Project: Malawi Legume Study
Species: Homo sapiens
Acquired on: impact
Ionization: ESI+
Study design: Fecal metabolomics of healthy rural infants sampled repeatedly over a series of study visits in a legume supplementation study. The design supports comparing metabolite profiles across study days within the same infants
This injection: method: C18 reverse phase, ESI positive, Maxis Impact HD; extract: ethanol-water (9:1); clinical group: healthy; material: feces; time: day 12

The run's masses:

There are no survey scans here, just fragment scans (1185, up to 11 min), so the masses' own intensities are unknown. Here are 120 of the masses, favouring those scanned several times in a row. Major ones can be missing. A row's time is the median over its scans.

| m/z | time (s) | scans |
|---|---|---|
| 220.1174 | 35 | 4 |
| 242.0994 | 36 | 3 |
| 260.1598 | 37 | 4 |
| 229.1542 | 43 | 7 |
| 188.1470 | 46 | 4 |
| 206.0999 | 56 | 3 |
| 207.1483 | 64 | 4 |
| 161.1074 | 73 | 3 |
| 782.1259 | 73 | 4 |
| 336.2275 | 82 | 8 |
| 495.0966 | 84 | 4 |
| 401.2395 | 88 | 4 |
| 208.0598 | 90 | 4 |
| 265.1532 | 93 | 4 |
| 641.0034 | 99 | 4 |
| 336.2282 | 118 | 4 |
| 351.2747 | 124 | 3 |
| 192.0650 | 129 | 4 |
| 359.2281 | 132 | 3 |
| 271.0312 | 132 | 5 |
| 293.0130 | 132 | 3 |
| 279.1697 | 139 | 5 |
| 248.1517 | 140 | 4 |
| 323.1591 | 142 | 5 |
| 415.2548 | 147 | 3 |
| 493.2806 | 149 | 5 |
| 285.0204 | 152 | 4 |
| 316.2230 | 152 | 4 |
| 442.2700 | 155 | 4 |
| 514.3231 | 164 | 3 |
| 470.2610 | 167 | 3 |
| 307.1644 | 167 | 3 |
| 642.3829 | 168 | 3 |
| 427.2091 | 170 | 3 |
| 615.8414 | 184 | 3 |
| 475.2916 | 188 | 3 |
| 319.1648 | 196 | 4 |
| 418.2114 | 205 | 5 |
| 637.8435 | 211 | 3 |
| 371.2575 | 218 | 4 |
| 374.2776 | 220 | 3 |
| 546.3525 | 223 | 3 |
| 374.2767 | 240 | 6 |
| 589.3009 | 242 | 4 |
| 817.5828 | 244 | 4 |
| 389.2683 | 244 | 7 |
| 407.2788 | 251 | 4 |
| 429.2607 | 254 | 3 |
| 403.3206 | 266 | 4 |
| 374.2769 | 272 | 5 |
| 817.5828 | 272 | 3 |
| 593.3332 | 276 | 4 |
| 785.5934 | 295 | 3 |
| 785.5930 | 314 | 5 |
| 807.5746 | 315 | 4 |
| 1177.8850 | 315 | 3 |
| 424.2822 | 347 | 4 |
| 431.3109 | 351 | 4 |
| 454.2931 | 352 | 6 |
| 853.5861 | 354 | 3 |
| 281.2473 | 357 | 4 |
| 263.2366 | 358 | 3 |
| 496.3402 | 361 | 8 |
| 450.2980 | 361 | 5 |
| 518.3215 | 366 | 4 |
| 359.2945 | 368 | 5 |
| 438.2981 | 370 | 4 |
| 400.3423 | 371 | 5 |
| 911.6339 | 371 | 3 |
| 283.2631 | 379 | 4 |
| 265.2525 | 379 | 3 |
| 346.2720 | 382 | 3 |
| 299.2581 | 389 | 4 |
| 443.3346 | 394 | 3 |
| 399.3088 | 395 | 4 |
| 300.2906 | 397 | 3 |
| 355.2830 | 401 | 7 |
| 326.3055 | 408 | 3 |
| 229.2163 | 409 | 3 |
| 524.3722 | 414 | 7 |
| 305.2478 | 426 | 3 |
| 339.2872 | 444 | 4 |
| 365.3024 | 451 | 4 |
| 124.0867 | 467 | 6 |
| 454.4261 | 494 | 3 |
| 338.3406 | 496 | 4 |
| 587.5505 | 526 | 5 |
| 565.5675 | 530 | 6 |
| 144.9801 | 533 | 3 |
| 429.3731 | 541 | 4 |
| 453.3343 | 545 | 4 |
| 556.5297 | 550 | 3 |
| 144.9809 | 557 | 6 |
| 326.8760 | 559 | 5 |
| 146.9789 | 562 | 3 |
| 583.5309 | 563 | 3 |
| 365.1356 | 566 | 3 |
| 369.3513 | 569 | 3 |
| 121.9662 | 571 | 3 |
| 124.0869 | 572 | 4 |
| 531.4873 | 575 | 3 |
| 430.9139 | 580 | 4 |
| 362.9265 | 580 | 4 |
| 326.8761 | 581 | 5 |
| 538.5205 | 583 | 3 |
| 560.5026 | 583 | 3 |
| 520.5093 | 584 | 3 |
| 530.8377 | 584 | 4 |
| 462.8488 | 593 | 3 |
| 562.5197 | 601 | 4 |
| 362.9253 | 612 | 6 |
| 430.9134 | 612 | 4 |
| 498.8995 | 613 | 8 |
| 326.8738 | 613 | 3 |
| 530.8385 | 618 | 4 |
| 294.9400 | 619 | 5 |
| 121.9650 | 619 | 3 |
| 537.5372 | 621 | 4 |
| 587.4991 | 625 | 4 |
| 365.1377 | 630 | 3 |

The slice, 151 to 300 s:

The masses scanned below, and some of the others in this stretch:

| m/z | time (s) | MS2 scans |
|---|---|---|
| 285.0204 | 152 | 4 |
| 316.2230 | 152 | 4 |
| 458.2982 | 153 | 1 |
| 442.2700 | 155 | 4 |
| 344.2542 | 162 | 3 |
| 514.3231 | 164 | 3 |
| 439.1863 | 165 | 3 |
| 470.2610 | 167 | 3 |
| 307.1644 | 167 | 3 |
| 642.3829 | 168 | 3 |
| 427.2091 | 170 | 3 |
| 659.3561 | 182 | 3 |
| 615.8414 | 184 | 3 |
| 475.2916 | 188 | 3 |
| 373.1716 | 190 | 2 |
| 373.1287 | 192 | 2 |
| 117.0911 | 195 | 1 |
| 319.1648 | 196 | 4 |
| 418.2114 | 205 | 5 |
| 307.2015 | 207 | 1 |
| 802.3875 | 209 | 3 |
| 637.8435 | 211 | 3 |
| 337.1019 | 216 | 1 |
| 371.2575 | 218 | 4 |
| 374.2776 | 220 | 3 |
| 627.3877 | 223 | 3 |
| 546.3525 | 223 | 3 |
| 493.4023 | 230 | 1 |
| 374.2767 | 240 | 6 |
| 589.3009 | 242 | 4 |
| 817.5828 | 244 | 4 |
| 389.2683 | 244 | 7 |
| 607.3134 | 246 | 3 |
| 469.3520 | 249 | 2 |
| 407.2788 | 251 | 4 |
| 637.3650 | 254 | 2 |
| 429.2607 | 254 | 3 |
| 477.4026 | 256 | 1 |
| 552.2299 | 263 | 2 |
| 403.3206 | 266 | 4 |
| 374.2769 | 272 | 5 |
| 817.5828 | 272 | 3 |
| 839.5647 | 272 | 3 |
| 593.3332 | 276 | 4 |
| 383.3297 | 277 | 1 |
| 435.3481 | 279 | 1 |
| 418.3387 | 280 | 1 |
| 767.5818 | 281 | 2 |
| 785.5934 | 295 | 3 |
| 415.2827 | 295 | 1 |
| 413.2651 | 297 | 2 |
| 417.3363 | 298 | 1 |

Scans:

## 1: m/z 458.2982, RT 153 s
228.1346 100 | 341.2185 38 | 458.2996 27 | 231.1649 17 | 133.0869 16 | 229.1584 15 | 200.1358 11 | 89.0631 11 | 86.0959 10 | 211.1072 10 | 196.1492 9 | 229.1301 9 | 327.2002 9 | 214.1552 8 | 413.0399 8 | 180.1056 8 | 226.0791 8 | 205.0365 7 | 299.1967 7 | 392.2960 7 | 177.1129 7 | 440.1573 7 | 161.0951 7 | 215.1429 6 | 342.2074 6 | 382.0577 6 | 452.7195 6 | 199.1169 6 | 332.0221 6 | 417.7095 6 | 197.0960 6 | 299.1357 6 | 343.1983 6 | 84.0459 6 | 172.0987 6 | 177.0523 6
Best ion formula, uncertain: C21H40N5O6+. This scan alone may not settle the call.
Peaks: 86.0959 C5H12N+; 197.0960 C14H13O+; 211.1072 C10H15N2O3+; 214.1552 C10H20N3O2+; 215.1429 C15H19O+; 228.1346 C10H18N3O3+; 229.1301 C9H17N4O3+; 229.1584 C16H21O+; 299.1357 C12H19N4O5+; 299.1967 C15H27N2O4+; 341.2185 C16H29N4O4+; 343.1983 C15H27N4O5+; 458.2996 C21H40N5O6+ precursor

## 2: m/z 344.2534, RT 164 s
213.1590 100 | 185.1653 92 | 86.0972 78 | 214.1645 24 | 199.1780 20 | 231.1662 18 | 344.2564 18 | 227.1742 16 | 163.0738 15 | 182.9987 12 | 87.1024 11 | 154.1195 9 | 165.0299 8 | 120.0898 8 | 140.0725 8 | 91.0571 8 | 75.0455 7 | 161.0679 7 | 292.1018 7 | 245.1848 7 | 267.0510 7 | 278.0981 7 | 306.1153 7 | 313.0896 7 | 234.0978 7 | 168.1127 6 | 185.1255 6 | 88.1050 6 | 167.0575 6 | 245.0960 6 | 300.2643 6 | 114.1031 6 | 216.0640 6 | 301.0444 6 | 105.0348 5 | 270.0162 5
C17H34N3O4+; most likely C17H33N3O4 as [M+H]+. No structure assigned.
Peaks: 86.0972 C5H12N+; 114.1031 C5H12N3+; 163.0738 C8H9N3O+•; 168.1127 C8H14N3O+; 185.1653 C10H21N2O+; 213.1590 C11H21N2O2+; 300.2643 C16H34N3O2+ loss of CO2; 344.2564 C17H34N3O4+ precursor

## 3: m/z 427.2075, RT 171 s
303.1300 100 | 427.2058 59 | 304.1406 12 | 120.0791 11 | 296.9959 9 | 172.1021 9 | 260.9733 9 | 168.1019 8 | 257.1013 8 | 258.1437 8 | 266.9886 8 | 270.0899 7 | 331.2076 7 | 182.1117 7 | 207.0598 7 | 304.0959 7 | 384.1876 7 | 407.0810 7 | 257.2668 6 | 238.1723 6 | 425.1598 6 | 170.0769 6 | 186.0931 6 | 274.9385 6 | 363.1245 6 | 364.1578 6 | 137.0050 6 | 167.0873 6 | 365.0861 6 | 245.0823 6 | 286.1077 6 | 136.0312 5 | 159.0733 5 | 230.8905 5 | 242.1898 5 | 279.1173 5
No formula scored well. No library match.

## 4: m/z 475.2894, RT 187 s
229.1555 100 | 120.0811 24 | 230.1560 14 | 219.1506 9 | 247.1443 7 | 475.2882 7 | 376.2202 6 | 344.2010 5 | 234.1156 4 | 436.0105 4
C25H39N4O5+; most likely C25H38N4O5 as [M+H]+. No structure assigned.
Structure candidates for C25H38N4O5 [M+H]+, most likely first: 12% CCC(C)C(NC(=O)C1CCCN1C(=O)C(Cc1ccccc1)NC(=O)C(N)C(C)C)C(=O)O (in silico); 5% CC(C)CC(NC(=O)C1CCCN1C(=O)C(Cc1ccccc1)NC(=O)C(N)C(C)C)C(=O)O (in silico); 83% something else
Peaks: 120.0811 C8H10N+; 229.1555 C11H21N2O3+; 247.1443 C14H19N2O2+; 344.2010 C24H26NO+; 475.2882 C25H39N4O5+ precursor

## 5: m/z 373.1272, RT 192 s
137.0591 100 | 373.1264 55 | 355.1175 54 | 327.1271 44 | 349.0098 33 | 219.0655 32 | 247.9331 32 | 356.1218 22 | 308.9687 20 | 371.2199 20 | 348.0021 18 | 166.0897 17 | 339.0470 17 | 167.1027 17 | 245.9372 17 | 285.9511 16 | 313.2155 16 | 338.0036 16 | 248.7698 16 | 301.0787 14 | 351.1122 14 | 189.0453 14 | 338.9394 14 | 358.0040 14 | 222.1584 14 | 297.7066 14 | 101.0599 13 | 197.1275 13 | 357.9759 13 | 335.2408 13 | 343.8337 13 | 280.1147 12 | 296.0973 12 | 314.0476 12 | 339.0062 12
Best ion formula, uncertain: C20H21O7+. Some main peaks are unassigned, so the spectrum may be mixed.

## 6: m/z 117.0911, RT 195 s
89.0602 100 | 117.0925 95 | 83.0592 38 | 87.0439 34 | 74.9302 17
C6H13O2+; most likely C6H12O2 as [M+H]+. No structure assigned.
Structure candidates for C6H12O2 [M+H]+, most likely first: 19% Butyl acetate, CCCCOC(C)=O; 9% 2,2-dimethylbutyric acid, CCC(C)(C)C(=O)O; 6% Ethyl isobutyrate, CCOC(=O)C(C)C; 5% ethyl butanoate, CCCC(=O)OCC; 5% 2-Methylvaleric Acid, CCCC(C)C(=O)O; 56% something else
Peaks: 87.0439 C4H7O2+ loss of C2H6; 89.0602 C4H9O2+ loss of C2H4

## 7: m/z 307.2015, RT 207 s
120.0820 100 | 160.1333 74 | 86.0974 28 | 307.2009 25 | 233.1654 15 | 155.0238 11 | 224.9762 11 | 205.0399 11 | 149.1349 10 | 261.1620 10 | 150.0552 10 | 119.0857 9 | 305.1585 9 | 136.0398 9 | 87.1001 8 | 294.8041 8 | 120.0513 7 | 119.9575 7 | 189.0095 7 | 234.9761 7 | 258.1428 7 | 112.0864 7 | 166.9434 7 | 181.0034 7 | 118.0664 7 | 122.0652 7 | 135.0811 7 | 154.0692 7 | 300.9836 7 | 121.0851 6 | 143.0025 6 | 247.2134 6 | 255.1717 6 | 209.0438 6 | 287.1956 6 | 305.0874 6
Best ion formula, uncertain: C17H27N2O3+.

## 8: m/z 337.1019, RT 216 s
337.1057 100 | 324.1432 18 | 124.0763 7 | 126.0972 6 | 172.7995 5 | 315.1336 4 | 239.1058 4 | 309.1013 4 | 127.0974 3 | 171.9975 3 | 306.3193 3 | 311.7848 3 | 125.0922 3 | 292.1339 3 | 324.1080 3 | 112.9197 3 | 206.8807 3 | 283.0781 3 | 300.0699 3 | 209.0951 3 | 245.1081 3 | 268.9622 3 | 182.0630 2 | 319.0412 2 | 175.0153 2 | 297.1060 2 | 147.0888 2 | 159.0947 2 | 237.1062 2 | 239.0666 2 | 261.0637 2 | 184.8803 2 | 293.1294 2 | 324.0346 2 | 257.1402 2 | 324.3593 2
Fragments with one fitting formula: 127.0974 C5H11N4+, 124.0763 C7H10NO+. No formula scored well. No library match.

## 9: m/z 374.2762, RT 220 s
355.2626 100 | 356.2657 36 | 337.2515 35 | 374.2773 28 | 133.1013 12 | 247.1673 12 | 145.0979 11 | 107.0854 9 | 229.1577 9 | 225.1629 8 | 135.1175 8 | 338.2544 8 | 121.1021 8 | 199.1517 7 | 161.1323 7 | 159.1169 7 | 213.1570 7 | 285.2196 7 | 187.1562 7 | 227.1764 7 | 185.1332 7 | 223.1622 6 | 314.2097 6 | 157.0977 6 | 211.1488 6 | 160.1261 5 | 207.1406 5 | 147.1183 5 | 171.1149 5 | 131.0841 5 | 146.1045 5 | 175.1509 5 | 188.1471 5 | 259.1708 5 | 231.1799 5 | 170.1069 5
Fragments with one fitting formula: 161.1323 C12H17+, 159.1169 C12H15+, 135.1175 C10H15+, 133.1013 C10H13+, 107.0854 C8H11+. No formula scored well. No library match.

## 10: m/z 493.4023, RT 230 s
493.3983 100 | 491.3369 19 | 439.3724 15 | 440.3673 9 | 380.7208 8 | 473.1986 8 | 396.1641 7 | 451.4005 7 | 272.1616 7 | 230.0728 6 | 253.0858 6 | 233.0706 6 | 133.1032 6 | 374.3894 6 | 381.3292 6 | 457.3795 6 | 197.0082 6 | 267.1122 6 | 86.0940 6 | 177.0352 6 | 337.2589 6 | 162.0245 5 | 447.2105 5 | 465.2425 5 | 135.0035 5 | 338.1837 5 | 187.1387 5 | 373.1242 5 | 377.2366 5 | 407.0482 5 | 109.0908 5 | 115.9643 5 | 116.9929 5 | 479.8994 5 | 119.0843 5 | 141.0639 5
Losses from the precursor: 3 H2O to 439.3724. No formula scored well. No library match.

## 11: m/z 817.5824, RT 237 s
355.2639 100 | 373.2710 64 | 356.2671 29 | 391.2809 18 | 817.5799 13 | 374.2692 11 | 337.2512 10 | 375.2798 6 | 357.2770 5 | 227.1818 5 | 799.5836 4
Ion formula C48H81O10+; adduct and structure open. This scan alone may not settle the call.

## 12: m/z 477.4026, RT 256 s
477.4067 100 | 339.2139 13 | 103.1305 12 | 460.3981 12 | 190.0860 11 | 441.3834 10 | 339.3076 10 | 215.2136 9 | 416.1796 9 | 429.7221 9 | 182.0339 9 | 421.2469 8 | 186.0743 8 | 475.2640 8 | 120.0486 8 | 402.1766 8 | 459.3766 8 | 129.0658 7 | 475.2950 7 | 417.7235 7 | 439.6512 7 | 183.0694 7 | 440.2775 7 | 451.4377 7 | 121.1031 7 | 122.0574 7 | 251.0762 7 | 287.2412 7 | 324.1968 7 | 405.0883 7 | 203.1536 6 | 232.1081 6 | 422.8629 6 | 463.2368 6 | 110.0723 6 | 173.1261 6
Best ion formula, uncertain: C29H53N2O3+. This scan alone may not settle the call.

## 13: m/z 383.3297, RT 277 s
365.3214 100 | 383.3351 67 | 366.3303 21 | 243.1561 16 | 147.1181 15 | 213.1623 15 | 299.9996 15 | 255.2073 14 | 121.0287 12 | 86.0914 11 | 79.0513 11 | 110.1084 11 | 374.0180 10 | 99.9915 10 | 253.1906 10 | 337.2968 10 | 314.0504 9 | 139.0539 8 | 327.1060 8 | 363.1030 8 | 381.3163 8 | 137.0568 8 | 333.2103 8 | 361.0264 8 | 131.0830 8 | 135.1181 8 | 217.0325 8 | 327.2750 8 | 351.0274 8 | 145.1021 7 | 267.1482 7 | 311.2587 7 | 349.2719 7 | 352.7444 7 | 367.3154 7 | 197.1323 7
Ranked ion formulas (unconfirmed): C27H43O+ 0.80. Under C27H43O+: assigned ions: 365.3214 C27H41+, 197.1323 C15H17+, 145.1021 C11H13+, 139.0539 C11H7+. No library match.

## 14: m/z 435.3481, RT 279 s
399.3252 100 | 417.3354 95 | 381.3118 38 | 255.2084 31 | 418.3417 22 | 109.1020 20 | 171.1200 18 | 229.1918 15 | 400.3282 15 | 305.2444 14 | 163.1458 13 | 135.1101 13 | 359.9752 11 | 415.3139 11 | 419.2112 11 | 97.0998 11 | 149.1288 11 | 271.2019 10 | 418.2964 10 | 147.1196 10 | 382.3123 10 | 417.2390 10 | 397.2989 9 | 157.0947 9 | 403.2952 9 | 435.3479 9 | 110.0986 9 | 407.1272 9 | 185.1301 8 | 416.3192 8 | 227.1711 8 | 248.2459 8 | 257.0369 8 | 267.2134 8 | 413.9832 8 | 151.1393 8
Ion formula C27H47O4+; adduct and structure open. This scan alone may not settle the call.

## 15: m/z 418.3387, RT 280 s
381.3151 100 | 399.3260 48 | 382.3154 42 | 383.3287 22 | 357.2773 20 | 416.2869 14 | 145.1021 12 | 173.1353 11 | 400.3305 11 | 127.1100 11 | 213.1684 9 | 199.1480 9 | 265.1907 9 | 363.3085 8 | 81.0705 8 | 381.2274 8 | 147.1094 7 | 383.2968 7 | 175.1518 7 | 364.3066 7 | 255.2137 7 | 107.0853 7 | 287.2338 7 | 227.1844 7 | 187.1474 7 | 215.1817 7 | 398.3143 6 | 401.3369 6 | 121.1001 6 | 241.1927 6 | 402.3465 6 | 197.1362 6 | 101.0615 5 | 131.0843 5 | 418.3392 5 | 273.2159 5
Fragments with one fitting formula: 107.0853 C8H11+, 81.0705 C6H9+. No formula scored well. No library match.

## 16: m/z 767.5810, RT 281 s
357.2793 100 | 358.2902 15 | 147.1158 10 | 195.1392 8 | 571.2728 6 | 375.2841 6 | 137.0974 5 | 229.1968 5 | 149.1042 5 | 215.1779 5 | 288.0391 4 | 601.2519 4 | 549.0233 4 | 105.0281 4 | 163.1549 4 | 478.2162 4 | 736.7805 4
C48H79O7+; most likely C48H78O7 as [M+H]+. No structure assigned.
Structure candidates for C48H78O7 [M+H]+, most likely first: 10% CC(CCC(=O)OC1CCC2(C)C(C1)CC(O)C1C2CCC2(C)C(C(C)CCC(=O)O)CCC12)C1CCC2C3C(O)CC4CC(O)CCC4(C)C3CCC12C; 3% CC(CCC(=O)OC1CCC2(C)C(C1)C(O)CC1C3CCC(C(C)CCC(=O)O)C3(C)CCC12)C1CCC2C3CC(O)C4CC(O)CCC4(C)C3CCC12C; 3% CC(CCC(=O)OC1CCC2(C)C(CCC3C2CC(O)C2(C)C(C(C)CCC(=O)O)CCC32)C1)C1CCC2C3CCC4CC(O)CCC4(C)C3CC(O)C12C; 84% something else
Peaks: 147.1158 C11H15+; 357.2793 C24H37O2+

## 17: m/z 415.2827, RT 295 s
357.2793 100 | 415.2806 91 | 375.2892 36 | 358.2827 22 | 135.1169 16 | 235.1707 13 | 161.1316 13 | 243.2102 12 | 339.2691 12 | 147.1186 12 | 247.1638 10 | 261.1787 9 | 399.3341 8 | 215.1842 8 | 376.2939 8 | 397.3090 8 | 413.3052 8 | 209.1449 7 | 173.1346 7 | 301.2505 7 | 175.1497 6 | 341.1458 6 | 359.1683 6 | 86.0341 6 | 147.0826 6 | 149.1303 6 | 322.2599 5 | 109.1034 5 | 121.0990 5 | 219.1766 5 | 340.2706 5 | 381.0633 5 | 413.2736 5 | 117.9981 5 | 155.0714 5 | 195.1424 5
[M+Na]+ of C24H40O4; a weak lead is ChenoDeoxyCholic acid, CC(CCC(=O)O)C1CCC2C3C(O)CC4CC(O)CCC4(C)C3CCC12C or something close to it. Likely class: Steroids and steroid derivatives.
Peaks: 135.1169 C10H15+; 161.1316 C12H17+; 243.2102 C18H27+; 301.2505 C19H34NaO+; 339.2691 C24H35O+; 357.2793 C24H37O2+; 375.2892 C24H39O3+ loss of HNaO; 415.2806 C24H40NaO4+ precursor

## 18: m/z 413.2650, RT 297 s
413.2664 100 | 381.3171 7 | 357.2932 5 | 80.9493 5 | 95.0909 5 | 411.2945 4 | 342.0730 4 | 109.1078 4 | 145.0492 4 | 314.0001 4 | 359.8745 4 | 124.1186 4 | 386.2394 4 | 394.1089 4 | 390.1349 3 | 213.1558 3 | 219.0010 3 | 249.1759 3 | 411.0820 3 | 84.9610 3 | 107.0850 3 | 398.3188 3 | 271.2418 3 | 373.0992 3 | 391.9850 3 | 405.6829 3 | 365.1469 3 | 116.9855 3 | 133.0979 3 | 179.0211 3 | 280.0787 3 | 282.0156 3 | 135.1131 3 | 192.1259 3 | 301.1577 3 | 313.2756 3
Best ion formula, uncertain: C24H38NaO4+. This scan alone may not settle the call.

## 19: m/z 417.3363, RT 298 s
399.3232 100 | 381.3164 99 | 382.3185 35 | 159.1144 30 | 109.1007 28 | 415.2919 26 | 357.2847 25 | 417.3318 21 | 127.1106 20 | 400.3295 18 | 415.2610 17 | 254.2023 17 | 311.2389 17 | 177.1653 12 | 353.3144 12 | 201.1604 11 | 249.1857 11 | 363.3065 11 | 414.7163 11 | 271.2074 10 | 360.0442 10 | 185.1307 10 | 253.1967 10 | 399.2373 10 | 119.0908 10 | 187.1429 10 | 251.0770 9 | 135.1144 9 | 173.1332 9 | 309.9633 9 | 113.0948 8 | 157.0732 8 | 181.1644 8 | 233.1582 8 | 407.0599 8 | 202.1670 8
Ion formula C27H45O3+; adduct and structure open.

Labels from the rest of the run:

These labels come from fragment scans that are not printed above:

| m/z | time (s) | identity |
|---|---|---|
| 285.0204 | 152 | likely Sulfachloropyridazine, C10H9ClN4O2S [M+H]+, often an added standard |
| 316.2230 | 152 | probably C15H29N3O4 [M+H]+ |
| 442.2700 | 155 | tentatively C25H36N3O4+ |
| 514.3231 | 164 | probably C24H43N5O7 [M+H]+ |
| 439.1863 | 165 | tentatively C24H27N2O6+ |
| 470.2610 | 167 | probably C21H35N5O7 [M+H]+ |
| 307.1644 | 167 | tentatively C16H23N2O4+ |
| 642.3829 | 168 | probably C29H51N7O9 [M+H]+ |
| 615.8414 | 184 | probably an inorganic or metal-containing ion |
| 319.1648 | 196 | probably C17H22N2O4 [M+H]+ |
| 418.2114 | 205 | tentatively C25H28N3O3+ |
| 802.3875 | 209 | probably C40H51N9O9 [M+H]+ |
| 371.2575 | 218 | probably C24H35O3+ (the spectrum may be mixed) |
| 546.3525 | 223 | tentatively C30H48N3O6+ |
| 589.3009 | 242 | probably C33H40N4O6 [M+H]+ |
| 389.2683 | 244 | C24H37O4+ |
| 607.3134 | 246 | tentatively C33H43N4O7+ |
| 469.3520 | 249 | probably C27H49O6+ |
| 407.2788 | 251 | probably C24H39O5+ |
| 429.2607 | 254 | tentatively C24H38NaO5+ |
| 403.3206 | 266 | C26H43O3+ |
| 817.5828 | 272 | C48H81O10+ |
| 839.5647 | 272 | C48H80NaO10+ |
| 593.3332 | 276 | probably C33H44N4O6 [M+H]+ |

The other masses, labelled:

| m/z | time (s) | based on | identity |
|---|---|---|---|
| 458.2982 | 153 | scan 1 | tentatively C21H40N5O6+ |
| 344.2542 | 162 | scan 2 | probably C17H33N3O4 [M+H]+ |
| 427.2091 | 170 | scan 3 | not assigned |
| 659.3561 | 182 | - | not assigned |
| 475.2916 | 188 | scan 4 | probably C25H38N4O5 [M+H]+ |
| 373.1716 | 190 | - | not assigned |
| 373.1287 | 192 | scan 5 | tentatively C20H21O7+ (the spectrum may be mixed) |
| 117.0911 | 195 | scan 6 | probably C6H12O2 [M+H]+ |
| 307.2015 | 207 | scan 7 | tentatively C17H27N2O3+ |
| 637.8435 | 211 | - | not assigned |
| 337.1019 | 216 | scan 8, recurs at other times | not assigned (perhaps background, or a peak's tail) |
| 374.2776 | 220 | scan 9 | not assigned |
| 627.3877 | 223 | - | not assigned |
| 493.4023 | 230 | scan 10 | not assigned |
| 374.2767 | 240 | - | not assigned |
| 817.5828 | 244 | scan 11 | probably C48H81O10+ |
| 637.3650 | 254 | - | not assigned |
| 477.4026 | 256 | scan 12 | tentatively C29H53N2O3+ |
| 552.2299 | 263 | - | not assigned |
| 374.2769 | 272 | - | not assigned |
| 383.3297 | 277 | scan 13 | not assigned |
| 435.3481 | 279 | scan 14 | probably C27H47O4+ |
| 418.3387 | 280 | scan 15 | not assigned |
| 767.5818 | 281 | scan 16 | probably C48H78O7 [M+H]+ |
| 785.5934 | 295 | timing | probably [2M+H]+ of the molecule that gives 415.2827 (tentatively ChenoDeoxyCholic acid or an isomer) |
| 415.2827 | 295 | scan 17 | tentatively ChenoDeoxyCholic acid or an isomer, C24H40O4 [M+Na]+ |
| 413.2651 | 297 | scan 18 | tentatively C24H38NaO4+ |
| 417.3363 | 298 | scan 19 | probably C27H45O3+ |

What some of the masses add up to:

- At 295 s, 2 masses probably come from one molecule, tentatively ChenoDeoxyCholic acid or an isomer (C24H40O4): 415.2827 [M+Na]+ and 785.5934 [2M+H]+.